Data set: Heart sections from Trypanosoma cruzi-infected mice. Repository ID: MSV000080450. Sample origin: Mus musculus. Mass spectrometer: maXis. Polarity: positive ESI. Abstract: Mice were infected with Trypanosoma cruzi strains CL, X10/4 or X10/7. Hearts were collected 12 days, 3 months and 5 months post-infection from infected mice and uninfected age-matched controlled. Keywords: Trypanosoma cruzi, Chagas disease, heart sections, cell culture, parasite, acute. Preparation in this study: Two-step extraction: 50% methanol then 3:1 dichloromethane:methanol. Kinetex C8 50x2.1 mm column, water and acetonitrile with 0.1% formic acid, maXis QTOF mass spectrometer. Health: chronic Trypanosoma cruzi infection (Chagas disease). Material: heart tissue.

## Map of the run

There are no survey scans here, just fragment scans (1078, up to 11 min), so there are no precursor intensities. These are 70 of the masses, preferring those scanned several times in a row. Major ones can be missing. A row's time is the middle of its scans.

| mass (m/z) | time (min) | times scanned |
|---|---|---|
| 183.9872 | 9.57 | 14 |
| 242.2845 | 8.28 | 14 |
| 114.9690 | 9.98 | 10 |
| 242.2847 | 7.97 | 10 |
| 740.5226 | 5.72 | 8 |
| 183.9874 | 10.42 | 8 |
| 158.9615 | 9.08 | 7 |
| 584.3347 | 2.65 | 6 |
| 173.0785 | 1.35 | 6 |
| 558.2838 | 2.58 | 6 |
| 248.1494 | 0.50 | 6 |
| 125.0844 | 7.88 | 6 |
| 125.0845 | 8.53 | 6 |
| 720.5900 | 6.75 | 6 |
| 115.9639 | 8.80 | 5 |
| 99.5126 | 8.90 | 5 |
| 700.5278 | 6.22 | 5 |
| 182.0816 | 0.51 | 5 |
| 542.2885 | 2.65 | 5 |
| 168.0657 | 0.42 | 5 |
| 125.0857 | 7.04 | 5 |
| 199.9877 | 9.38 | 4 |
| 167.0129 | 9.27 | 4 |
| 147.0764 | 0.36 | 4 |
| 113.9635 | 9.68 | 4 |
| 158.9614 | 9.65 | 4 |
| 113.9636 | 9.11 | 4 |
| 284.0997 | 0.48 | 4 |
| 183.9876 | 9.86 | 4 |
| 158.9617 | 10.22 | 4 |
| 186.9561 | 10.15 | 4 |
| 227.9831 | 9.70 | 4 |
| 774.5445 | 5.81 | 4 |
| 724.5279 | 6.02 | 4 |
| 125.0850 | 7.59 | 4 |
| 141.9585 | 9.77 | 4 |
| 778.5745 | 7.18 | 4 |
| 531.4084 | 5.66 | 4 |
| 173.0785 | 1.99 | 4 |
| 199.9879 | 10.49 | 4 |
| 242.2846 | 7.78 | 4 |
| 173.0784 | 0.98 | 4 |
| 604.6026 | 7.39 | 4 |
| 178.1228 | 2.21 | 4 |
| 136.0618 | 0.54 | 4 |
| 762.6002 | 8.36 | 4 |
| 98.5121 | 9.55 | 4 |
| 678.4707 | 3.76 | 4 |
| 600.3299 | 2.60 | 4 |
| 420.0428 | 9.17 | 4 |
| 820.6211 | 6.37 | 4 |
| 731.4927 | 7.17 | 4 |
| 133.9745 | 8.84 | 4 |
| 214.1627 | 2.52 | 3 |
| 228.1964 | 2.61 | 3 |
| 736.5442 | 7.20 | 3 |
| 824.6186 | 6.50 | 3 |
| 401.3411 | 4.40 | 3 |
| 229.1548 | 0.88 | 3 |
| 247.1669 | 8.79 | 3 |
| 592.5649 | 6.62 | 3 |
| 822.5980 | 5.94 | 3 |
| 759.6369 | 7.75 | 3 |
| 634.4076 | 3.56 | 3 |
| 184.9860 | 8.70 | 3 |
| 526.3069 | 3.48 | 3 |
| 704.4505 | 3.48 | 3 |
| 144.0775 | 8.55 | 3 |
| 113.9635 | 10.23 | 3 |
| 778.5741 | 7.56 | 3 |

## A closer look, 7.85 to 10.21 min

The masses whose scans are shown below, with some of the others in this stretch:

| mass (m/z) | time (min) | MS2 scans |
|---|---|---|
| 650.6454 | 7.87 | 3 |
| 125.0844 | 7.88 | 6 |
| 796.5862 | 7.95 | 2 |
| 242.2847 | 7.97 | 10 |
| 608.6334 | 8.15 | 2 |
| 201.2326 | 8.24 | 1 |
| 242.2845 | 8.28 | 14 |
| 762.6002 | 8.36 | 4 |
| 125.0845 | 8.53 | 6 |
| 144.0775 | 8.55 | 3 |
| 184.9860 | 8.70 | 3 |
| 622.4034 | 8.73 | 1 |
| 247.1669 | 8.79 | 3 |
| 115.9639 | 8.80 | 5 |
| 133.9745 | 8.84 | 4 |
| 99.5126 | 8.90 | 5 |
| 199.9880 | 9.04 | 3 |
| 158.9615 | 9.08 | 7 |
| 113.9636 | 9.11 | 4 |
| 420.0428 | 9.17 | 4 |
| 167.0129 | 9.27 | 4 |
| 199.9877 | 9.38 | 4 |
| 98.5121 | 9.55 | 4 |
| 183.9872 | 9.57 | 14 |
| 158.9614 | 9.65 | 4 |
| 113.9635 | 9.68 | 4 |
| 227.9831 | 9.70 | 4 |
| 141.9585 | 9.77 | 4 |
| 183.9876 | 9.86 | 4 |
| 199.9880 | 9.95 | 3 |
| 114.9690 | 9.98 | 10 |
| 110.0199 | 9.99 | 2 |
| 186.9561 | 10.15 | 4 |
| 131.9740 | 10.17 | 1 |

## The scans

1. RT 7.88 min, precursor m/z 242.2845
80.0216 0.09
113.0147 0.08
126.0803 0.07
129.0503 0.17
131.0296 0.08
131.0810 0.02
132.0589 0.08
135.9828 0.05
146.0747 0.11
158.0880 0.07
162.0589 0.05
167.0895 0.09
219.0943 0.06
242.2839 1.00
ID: Tentative composition C16H36N+.

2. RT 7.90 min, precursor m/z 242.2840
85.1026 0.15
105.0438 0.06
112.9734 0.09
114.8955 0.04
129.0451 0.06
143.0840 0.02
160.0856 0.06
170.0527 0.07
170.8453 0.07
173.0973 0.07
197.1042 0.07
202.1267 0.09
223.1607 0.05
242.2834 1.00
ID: Ion formula C16H36N+; adduct and structure open.

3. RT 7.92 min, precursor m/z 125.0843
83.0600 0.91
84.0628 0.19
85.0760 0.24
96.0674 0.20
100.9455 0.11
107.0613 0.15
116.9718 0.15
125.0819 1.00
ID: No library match. Formula: undetermined.

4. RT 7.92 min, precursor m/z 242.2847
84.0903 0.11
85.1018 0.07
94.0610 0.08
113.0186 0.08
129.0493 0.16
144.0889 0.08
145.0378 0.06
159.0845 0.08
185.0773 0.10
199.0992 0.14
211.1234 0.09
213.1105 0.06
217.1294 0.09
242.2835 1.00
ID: Tentative composition C16H36N+.

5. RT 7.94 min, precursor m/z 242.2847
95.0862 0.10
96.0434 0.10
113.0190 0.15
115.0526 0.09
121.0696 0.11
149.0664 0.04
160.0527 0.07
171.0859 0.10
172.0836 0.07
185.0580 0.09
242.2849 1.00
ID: Tentative composition C16H36N+.

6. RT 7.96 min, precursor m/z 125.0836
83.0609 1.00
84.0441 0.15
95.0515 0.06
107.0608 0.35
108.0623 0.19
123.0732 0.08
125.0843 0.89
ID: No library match. Formula: undetermined. Low-mass fragments fit 84.0441 C4H6NO+, 83.0609 C4H7N2+.

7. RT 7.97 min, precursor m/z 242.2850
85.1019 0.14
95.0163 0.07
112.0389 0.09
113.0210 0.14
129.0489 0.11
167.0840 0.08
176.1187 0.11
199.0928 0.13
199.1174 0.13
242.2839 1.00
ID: Tentative composition C16H36N+.

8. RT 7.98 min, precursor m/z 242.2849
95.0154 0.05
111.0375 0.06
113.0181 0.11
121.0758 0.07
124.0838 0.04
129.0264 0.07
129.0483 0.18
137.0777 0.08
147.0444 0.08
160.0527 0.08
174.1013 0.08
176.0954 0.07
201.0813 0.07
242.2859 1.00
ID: Tentative composition C16H36N+. This scan alone may not settle the call.

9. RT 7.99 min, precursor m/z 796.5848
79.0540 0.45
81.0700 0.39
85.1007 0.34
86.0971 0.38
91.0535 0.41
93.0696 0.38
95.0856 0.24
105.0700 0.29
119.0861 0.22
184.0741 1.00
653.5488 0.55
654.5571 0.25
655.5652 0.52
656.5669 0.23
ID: Ion formula C45H83NO8P+; adduct and structure open. Likely class: Glycerophospholipids.
Peak formulas, by exact mass:
  79.0540: C6H7+
  81.0700: C6H9+
  85.1007: C6H13+
  86.0971: C5H12N+
  91.0535: C7H7+
  93.0696: C7H9+
  95.0856: C7H11+
  105.0700: C8H9+
  119.0861: C9H11+
  654.5571: C39H77NO4P+
  655.5652: C43H75O4+

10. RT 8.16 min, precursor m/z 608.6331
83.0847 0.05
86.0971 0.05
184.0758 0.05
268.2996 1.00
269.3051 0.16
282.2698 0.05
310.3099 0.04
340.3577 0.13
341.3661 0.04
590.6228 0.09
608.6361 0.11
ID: Ion C40H82NO2+, likely [M+H]+ of C40H81NO2; structure open.
Peak formulas, by exact mass:
  83.0847: C6H11+
  86.0971: C5H12N+
  268.2996: C18H38N+
  310.3099: C20H40NO+
  340.3577: C22H46NO+
  590.6228: C40H80NO+ loss of H2O
  608.6361: C40H82NO2+ (precursor)
Possible structures for C40H81NO2 [M+H]+ (probability):
  N-[(2S,3R)-3-hydroxyoctadecan-2-yl]docosanamide, CCCCCCCCCCCCCCCCCCCCCC(=O)NC(C)C(O)CCCCCCCCCCCCCCC, p=0.15
  none of these, p=0.85

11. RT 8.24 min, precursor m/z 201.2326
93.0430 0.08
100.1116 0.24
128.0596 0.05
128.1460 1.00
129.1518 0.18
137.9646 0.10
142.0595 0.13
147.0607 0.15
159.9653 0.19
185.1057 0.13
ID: Tentative composition C12H29N2+. The call may need more than this one scan. Much of the strong signal is not assigned to this ion.

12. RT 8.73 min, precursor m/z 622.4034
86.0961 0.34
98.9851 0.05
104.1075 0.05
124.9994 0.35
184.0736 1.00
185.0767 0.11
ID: A weak lead: PC 23:1;O, C31H60NO9P, [M+H]+.
Peak formulas, by exact mass:
  86.0961: C5H12N+
  98.9851: H4O4P+
  104.1075: C5H14NO+

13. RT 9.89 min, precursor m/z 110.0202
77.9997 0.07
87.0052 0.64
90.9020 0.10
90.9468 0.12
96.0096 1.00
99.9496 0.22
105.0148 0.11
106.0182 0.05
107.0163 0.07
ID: Likely inorganic or metal-containing ion. This scan alone may not settle the call.

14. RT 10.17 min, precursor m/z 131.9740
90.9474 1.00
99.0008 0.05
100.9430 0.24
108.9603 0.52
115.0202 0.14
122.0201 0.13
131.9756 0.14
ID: Likely inorganic or metal-containing ion.

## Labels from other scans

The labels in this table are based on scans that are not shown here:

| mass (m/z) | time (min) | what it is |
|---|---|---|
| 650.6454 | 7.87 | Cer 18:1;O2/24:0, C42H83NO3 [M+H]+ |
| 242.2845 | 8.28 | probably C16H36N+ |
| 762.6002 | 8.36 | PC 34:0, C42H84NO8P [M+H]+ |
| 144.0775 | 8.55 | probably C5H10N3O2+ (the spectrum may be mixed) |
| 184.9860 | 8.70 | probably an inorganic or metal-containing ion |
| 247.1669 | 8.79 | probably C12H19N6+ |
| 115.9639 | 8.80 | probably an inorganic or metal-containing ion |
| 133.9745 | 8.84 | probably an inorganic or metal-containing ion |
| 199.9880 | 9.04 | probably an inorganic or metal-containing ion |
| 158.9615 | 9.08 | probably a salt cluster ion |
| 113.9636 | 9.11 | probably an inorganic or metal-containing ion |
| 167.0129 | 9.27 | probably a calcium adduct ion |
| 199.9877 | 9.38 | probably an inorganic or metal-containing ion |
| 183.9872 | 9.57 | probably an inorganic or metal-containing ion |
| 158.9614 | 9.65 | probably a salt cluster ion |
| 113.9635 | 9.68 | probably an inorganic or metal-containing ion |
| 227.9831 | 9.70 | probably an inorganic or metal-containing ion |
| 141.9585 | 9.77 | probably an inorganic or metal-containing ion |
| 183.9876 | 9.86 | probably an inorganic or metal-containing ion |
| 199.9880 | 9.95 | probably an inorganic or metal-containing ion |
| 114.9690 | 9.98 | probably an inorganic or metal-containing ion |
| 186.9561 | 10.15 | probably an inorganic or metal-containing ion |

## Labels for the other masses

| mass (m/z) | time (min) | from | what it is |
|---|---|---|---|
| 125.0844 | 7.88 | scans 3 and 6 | unlabelled |
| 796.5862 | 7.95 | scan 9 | C45H83NO8P+ |
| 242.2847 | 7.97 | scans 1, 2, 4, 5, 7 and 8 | tentatively C16H36N+ |
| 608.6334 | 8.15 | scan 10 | probably C40H81NO2 [M+H]+ |
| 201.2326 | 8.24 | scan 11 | tentatively C12H29N2+ (the spectrum may be mixed) |
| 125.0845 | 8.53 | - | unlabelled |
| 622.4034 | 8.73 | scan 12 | tentatively PC 23:1;O, C31H60NO9P [M+H]+ |
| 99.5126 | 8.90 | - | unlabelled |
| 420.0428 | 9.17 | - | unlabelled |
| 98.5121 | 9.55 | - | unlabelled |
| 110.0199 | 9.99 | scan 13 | probably an inorganic or metal-containing ion |
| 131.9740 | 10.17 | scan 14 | probably an inorganic or metal-containing ion |